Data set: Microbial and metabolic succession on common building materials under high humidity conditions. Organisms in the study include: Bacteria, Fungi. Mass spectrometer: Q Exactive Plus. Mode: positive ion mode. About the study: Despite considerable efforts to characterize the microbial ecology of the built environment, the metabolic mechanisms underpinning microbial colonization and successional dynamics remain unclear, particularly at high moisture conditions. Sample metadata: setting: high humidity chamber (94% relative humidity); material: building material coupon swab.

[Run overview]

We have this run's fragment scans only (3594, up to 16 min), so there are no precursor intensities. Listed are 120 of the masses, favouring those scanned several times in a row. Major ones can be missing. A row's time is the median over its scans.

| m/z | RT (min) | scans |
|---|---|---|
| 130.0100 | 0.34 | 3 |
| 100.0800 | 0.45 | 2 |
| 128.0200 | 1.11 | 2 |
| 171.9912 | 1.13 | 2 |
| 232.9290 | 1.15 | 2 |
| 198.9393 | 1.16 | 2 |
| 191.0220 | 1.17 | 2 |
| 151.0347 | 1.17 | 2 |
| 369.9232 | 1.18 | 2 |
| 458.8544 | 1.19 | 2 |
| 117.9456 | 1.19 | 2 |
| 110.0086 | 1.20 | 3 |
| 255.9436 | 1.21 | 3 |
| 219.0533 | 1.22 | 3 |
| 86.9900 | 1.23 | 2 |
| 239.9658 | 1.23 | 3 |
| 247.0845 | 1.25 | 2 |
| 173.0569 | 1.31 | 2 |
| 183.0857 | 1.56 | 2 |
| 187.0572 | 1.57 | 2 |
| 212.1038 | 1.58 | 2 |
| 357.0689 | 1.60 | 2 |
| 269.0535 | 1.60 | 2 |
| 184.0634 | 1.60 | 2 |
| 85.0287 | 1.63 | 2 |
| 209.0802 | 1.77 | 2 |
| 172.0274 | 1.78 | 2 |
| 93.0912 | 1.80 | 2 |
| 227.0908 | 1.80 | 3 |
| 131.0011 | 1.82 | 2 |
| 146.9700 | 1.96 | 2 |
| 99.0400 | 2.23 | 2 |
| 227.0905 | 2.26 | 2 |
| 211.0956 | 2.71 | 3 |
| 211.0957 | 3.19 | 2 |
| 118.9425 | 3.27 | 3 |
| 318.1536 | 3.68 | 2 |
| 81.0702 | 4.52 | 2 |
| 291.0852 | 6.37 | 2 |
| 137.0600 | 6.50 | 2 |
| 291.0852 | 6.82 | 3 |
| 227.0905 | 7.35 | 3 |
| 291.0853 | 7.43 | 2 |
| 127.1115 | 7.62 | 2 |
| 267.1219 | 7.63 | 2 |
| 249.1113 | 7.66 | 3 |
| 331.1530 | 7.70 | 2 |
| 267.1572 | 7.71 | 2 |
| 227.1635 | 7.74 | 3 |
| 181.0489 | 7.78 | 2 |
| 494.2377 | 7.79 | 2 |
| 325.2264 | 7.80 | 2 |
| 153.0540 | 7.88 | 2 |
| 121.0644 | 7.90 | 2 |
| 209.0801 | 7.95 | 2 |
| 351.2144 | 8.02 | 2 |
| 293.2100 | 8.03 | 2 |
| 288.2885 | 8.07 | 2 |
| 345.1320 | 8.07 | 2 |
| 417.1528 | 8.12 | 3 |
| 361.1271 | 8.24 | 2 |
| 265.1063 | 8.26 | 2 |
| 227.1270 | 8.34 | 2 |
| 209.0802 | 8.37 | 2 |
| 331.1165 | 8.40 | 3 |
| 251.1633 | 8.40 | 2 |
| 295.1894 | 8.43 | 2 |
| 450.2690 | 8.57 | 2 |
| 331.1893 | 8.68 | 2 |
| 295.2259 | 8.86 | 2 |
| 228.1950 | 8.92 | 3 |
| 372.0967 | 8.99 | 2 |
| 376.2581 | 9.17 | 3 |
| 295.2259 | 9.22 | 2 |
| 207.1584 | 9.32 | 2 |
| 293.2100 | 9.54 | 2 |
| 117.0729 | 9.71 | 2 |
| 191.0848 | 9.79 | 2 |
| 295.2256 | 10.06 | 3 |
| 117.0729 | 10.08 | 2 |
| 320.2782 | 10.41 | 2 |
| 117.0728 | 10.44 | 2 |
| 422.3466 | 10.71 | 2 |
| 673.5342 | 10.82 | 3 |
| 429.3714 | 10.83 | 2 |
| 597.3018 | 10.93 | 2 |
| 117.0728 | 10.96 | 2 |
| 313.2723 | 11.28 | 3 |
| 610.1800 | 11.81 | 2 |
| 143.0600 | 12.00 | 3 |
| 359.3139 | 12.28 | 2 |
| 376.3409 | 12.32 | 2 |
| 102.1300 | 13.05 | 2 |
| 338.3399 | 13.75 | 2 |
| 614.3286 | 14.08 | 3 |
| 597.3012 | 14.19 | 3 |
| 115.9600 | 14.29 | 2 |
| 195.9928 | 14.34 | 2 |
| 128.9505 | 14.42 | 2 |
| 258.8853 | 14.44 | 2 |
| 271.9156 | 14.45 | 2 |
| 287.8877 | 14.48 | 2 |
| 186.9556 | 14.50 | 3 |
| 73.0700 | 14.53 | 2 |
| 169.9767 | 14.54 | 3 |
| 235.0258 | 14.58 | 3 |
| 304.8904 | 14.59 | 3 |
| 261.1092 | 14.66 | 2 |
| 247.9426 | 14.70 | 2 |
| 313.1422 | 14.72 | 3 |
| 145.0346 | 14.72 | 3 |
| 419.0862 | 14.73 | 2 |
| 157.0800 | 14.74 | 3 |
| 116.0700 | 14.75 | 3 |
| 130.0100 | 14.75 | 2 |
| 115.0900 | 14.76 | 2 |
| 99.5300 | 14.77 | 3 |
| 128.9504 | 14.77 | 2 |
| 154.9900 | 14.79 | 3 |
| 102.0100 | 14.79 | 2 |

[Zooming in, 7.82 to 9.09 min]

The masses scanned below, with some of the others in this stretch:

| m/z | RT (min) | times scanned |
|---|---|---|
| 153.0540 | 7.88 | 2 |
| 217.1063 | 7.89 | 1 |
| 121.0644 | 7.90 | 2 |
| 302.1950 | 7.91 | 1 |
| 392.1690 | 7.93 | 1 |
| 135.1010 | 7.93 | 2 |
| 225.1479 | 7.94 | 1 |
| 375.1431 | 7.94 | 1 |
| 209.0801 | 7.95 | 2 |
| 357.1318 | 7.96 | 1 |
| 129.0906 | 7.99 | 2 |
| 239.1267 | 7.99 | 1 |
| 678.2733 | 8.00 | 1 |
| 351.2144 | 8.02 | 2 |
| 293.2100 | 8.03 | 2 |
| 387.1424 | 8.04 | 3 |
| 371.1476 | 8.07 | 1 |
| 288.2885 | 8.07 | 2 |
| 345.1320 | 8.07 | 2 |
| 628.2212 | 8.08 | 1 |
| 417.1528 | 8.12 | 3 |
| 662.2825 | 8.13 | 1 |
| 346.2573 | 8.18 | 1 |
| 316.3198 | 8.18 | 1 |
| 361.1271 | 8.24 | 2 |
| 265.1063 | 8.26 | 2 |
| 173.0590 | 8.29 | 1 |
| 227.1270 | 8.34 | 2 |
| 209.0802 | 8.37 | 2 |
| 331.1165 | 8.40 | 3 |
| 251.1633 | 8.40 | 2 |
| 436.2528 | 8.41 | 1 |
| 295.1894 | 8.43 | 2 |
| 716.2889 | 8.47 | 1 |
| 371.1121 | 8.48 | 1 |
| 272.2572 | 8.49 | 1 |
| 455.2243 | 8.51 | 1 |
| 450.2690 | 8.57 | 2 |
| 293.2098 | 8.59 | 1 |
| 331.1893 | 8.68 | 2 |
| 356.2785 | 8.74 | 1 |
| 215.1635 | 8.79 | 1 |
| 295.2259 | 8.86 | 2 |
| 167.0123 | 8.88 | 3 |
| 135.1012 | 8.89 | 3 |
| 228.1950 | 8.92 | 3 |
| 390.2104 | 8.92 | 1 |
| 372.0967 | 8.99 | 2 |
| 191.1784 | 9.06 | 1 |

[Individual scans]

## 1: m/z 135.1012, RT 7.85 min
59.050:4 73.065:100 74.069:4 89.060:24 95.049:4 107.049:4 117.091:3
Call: Ion formula C6H15O3+; adduct and structure open. Confidence 1.00. Likely class: Organooxygen compounds.
Peak assignments: m/z 89.060 C4H9O2+ (C2H6O lost) | m/z 73.065 C4H9O+ (C2H6O2 lost)

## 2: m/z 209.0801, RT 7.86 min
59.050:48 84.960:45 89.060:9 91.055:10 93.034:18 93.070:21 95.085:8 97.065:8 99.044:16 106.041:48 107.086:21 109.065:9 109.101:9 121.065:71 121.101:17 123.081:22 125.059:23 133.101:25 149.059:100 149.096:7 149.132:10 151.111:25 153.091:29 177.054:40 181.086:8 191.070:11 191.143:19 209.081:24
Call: Ion formula C11H13O4+; adduct and structure open. Confidence 1.00.
Peak assignments: m/z 209.081 C11H13O4+ precursor | m/z 191.070 C11H11O3+ (H2O lost) | m/z 181.086 C10H13O3+ (CO lost) | m/z 177.054 C10H9O3+ (CH4O lost) | m/z 153.091 C9H13O2+ (C2O2 lost) | m/z 149.059 C9H9O2+ (C2H4O2 lost) | m/z 125.059 C7H9O2+ (C4H4O2 lost) | m/z 123.081 C8H11O+ (C3H2O3 lost) | m/z 121.101 C9H13+ (C2O4 lost) | m/z 121.065 C8H9O+ (C3H4O3 lost) | m/z 109.101 C8H13+ (C3O4 lost) | m/z 109.065 C7H9O+ (C4H4O3 lost) | m/z 107.086 C8H11+ (C3H2O4 lost) | m/z 106.041 C7H6O+• | m/z 99.044 C5H7O2+ (C6H6O2 lost) | m/z 97.065 C6H9O+ (C5H4O3 lost) | m/z 95.085 C7H11+ (C4H2O4 lost) | m/z 93.070 C7H9+ (C4H4O4 lost) | m/z 93.034 C6H5O+ (C5H8O3 lost) | m/z 91.055 C7H7+ (C4H6O4 lost) | m/z 89.060 C4H9O2+ (C7H4O2 lost) | m/z 59.050 C3H7O+ (C8H6O3 lost)

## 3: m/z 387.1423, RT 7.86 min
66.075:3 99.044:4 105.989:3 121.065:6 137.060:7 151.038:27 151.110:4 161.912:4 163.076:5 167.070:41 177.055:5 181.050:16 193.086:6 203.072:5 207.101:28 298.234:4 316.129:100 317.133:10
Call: Ion formula C21H23O7+; adduct and structure open. Confidence 0.98.
Peak assignments: m/z 316.129 C18H20O5+• | m/z 207.101 C12H15O3+ (C9H8O4 lost) | m/z 193.086 C11H13O3+ (C10H10O4 lost) | m/z 181.050 C9H9O4+ | m/z 177.055 C10H9O3+ | m/z 167.070 C9H11O3+ | m/z 163.076 C10H11O2+ | m/z 151.038 C8H7O3+ | m/z 137.060 C8H9O2+ | m/z 121.065 C8H9O+ | m/z 99.044 C5H7O2+

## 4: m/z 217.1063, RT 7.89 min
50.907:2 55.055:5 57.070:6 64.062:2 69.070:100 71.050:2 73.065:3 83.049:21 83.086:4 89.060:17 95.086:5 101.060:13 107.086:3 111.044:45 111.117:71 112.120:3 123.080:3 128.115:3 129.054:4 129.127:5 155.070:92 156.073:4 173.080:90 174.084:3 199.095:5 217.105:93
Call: Ion C9H14N4NaO+; neutral C9H14N4O, RDBE 5; structure open.
Peak assignments: m/z 217.105 C9H14N4NaO+ precursor | m/z 199.095 C9H12N4Na+ (H2O lost) | m/z 173.080 C7H10N4Na+ (C2H4O lost) | m/z 95.086 C7H11+ (C2H3N4NaO lost) | m/z 83.086 C6H11+ (C3H3N4NaO lost) | m/z 83.049 C5H7O+ (C4H7N4Na lost) | m/z 69.070 C5H9+ (C4H5N4NaO lost) | m/z 57.070 C4H9+ (C5H5N4NaO lost) | m/z 55.055 C4H7+ (C5H7N4NaO lost)

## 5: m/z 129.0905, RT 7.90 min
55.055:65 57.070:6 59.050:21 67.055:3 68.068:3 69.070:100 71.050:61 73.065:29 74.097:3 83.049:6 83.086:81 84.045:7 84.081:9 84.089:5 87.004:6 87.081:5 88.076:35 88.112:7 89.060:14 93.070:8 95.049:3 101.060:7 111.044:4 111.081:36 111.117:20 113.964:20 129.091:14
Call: Ion C7H13O2+, likely [M+H]+ of C7H12O2; structure open. Confidence 0.91.
Peak assignments: m/z 129.091 C7H13O2+ precursor | m/z 111.081 C7H11O+ (H2O lost) | m/z 101.060 C5H9O2+ (C2H4 lost) | m/z 93.070 C7H9+ (2 H2O lost) | m/z 87.081 C5H11O+ (C2H2O lost) | m/z 83.086 C6H11+ (CH2O2 lost) | m/z 83.049 C5H7O+ (C2H6O lost) | m/z 73.065 C4H9O+ (C3H4O lost) | m/z 71.050 C4H7O+ (C3H6O lost) | m/z 69.070 C5H9+ (C2H4O2 lost) | m/z 59.050 C3H7O+ (C4H6O lost) | m/z 57.070 C4H9+ (C3H4O2 lost) | m/z 55.055 C4H7+ (C3H6O2 lost)

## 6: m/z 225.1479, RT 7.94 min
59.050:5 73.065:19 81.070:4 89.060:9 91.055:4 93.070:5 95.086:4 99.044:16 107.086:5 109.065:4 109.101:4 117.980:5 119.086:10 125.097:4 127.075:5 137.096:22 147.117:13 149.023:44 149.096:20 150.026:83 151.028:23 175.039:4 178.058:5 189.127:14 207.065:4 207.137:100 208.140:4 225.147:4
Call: Ion C13H21O3+, likely [M+H]+ of C13H20O3; structure open. Confidence 0.92.
Peak assignments: m/z 225.147 C13H21O3+ precursor | m/z 207.137 C13H19O2+ (H2O lost) | m/z 189.127 C13H17O+ (2 H2O lost) | m/z 149.096 C10H13O+ (C3H8O2 lost) | m/z 147.117 C11H15+ (C2H6O3 lost) | m/z 137.096 C9H13O+ (C4H8O2 lost) | m/z 127.075 C7H11O2+ (C6H10O lost) | m/z 119.086 C9H11+ (C4H10O3 lost) | m/z 109.101 C8H13+ (C5H8O3 lost) | m/z 107.086 C8H11+ (C5H10O3 lost) | m/z 99.044 C5H7O2+ (C8H14O lost) | m/z 93.070 C7H9+ (C6H12O3 lost) | m/z 73.065 C4H9O+ (C9H12O2 lost) | m/z 59.050 C3H7O+ (C10H14O2 lost)

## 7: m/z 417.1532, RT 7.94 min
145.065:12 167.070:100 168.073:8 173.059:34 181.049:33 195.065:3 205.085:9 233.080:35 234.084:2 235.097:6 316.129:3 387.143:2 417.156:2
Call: Ion formula C22H25O8+; adduct and structure open. Confidence 0.99. Likely class: Furanoid lignans.
Structure candidates for C22H26O9 [M+H-H2O]+, most likely first: Ciwujiatone, COc1cc(C(=O)C2COC(c3cc(OC)c(O)c(OC)c3)C2CO)cc(OC)c1O (0.34) | not listed (0.66)
Peak assignments: m/z 417.156 C22H25O8+ precursor | m/z 235.097 C13H15O4+ (C9H10O4 lost) | m/z 233.080 C13H13O4+ (C9H12O4 lost) | m/z 205.085 C12H13O3+ | m/z 181.049 C9H9O4+ | m/z 173.059 C11H9O2+ | m/z 167.070 C9H11O3+ | m/z 145.065 C10H9O+

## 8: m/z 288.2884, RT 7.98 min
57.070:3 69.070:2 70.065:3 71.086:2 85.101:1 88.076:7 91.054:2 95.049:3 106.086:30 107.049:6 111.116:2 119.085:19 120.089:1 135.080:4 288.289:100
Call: Ion formula C17H38NO2+; adduct and structure open. Confidence 0.95.
Peak assignments: m/z 288.289 C17H38NO2+ precursor | m/z 111.116 C8H15+ | m/z 106.086 C4H12NO2+ (C13H26 lost) | m/z 88.076 C4H10NO+ | m/z 71.086 C5H11+ | m/z 70.065 C4H8N+ | m/z 69.070 C5H9+ | m/z 57.070 C4H9+

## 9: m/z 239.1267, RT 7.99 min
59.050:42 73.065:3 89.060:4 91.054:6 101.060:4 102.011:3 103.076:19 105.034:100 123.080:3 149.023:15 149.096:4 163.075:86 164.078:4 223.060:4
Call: Ion C13H19O4+, likely [M+H]+ of C13H18O4; structure open. Confidence 0.99.
Structure candidates for C13H18O4 [M+H]+, most likely first: 2-[2-(2-methoxyethoxy)ethoxy]-1-phenylethanone, COCCOCCOCC(=O)c1ccccc1 (0.14) | 1-(2-hydroxypropoxy)propan-2-yl benzoate, CC(O)COCC(C)OC(=O)c1ccccc1 (0.09) | not listed (0.77)
Peak assignments: m/z 163.075 C10H11O2+ (C3H8O2 lost) | m/z 105.034 C7H5O+ (C6H14O3 lost) | m/z 103.076 C5H11O2+ (C8H8O2 lost) | m/z 91.054 C7H7+ (C6H12O4 lost) | m/z 89.060 C4H9O2+ (C9H10O2 lost) | m/z 59.050 C3H7O+ (C10H12O3 lost)

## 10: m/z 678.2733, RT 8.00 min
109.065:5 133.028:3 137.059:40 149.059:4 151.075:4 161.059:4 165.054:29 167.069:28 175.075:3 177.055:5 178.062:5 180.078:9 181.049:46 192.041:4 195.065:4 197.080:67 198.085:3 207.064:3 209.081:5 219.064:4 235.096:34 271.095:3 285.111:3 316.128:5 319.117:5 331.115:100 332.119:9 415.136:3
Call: Ion C33H44NO14+, likely [M+NH4]+ of C33H40O14; structure open. Confidence 0.97. Likely class: Furanoid lignans.
Peak assignments: m/z 331.115 C18H19O6+ | m/z 319.117 C17H19O6+ | m/z 235.096 C13H15O4+ | m/z 209.081 C11H13O4+ | m/z 197.080 C10H13O4+ | m/z 195.065 C10H11O4+ | m/z 181.049 C9H9O4+ | m/z 177.055 C10H9O3+ | m/z 167.069 C9H11O3+ | m/z 165.054 C9H9O3+ | m/z 161.059 C10H9O2+ | m/z 149.059 C9H9O2+ | m/z 137.059 C8H9O2+ | m/z 109.065 C7H9O+

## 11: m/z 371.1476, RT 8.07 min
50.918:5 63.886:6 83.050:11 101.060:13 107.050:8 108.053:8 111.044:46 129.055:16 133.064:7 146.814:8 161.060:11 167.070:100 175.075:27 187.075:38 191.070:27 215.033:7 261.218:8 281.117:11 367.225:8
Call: Ion formula probably C21H23O6+. Confidence 0.81.
Peak assignments: m/z 281.117 C18H17O3+ (C3H6O3 lost) | m/z 215.033 C12H7O4+ (C9H16O2 lost) | m/z 191.070 C11H11O3+ (C10H12O3 lost) | m/z 187.075 C12H11O2+ (C9H12O4 lost) | m/z 175.075 C11H11O2+ (C10H12O4 lost) | m/z 167.070 C9H11O3+ | m/z 161.060 C10H9O2+ | m/z 133.064 C9H9O+ | m/z 129.055 C6H9O3+ | m/z 111.044 C6H7O2+ | m/z 107.050 C7H7O+ | m/z 101.060 C5H9O2+ | m/z 83.050 C5H7O+

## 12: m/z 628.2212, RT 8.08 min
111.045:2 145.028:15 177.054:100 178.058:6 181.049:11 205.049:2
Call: Ion C28H38NO15+, likely [M+NH4]+ of C28H34O15; structure open. Confidence 0.94.
Peak assignments: m/z 181.049 C9H9O4+ | m/z 177.054 C10H9O3+ | m/z 145.028 C9H5O2+

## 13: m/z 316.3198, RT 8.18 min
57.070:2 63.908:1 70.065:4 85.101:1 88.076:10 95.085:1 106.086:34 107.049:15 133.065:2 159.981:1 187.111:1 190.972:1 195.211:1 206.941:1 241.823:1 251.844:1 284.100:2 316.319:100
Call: Ion formula C19H42NO2+; adduct and structure open. Confidence 0.95. Likely class: Fatty Acyls.
Peak assignments: m/z 316.319 C19H42NO2+ precursor | m/z 57.070 C4H9+

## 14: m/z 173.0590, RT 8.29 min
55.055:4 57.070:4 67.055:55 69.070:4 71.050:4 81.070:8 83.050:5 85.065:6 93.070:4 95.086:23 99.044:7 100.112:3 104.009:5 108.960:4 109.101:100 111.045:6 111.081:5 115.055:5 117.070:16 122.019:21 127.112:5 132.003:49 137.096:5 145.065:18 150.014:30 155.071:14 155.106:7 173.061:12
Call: Ion formula probably C11H9O2+. Much of the strong signal is not assigned to this ion.

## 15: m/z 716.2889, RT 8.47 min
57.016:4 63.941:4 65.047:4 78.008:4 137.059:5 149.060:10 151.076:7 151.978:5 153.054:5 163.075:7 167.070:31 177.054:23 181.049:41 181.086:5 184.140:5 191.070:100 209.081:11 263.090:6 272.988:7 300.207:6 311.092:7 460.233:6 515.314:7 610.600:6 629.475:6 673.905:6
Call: Ion C36H46NO14+, likely [M+NH4]+ of C36H42O14; structure open. Confidence 0.95. Likely class: Furanoid lignans.
Peak assignments: m/z 460.233 C25H34NO7+ | m/z 311.092 C18H15O5+ | m/z 272.988 C9H5O10+ | m/z 263.090 C14H15O5+ | m/z 209.081 C11H13O4+ | m/z 191.070 C11H11O3+ | m/z 181.086 C10H13O3+ | m/z 181.049 C9H9O4+ | m/z 177.054 C10H9O3+ | m/z 167.070 C9H11O3+ | m/z 163.075 C10H11O2+ | m/z 153.054 C8H9O3+ | m/z 151.076 C9H11O2+ | m/z 149.060 C9H9O2+ | m/z 137.059 C8H9O2+

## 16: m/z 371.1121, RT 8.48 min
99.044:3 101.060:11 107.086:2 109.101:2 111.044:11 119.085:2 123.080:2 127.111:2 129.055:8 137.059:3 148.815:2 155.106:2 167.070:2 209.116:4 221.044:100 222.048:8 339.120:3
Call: C20H19O7+ fits the precursor's mass; [M+H]+ of C20H18O7. Structure not assigned.
Peak assignments: m/z 221.044 C11H9O5+ (C9H10O2 lost) | m/z 129.055 C6H9O3+ | m/z 111.044 C6H7O2+ | m/z 101.060 C5H9O2+

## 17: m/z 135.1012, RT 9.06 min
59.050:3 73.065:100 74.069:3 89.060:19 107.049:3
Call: Likely 2-(2-Ethoxyethoxy)ethanol, CCOCCOCCO (C6H14O3, [M+H]+). Confidence 0.80. Likely class: Organooxygen compounds.
Structure candidates for C6H14O3 [M+H]+, most likely first: 2-(2-Ethoxyethoxy)ethanol, CCOCCOCCO (0.80) | not listed (0.20)
Peak assignments: m/z 89.060 C4H9O2+ (C2H6O lost) | m/z 73.065 C4H9O+ (piece *CCOCC)

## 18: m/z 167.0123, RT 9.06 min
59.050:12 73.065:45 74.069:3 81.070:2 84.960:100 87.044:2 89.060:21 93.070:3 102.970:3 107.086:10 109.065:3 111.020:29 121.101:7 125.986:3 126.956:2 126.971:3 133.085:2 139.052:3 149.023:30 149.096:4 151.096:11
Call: By mass alone: 59.050 C3H7O+.

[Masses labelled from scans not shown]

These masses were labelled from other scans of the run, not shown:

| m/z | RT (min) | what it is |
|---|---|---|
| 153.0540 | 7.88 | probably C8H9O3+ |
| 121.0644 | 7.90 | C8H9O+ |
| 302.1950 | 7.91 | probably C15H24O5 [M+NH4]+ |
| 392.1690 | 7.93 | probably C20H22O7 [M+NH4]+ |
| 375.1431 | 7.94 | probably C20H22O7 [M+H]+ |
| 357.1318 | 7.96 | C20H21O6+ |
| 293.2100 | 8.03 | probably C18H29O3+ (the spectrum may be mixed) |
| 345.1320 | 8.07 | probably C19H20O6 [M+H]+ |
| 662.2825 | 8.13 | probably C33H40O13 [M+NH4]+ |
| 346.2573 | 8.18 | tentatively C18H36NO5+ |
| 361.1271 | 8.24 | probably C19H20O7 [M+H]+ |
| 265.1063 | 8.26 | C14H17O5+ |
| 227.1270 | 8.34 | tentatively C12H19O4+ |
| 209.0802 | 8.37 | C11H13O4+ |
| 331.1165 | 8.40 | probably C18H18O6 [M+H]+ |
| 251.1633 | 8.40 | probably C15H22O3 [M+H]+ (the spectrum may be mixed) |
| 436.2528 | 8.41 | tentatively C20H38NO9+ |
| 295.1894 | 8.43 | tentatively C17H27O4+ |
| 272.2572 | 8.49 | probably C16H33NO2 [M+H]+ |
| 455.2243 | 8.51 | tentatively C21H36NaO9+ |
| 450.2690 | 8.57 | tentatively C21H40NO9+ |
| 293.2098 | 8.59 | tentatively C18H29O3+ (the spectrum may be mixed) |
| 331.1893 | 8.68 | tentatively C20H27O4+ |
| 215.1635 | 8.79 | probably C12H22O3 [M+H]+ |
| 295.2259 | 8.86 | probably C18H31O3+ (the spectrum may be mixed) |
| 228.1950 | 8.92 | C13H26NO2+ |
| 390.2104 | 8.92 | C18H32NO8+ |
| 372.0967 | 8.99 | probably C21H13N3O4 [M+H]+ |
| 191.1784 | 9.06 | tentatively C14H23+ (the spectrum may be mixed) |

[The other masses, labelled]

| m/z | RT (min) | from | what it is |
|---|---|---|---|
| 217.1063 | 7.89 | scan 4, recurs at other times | C9H14N4NaO+ (perhaps background, or a peak's tail) |
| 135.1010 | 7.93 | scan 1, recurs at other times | C6H15O3+ (perhaps background, or a peak's tail) |
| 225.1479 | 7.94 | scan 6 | probably C13H20O3 [M+H]+ |
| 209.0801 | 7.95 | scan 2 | C11H13O4+ |
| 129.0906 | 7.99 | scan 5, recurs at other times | probably C7H12O2 [M+H]+ (perhaps background, or a peak's tail) |
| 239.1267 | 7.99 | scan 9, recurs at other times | probably C13H18O4 [M+H]+ (perhaps background, or a peak's tail) |
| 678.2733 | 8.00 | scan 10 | probably C33H40O14 [M+NH4]+ |
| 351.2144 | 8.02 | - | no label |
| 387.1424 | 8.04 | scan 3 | C21H23O7+ |
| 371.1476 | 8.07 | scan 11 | tentatively C21H23O6+ |
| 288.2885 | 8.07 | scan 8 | C17H38NO2+ |
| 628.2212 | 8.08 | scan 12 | probably C28H34O15 [M+NH4]+ |
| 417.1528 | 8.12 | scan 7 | C22H25O8+ |
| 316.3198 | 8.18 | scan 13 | C19H42NO2+ |
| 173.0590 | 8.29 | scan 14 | tentatively C11H9O2+ (the spectrum may be mixed) |
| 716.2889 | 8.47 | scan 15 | probably C36H42O14 [M+NH4]+ |
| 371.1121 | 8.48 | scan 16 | probably C20H18O7 [M+H]+ |
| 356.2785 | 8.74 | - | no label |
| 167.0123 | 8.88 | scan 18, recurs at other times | no label (perhaps background, or a peak's tail) |
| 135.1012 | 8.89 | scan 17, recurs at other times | likely 2-(2-Ethoxyethoxy)ethanol, C6H14O3 [M+H]+, usually a lab contaminant (perhaps background, or a peak's tail) |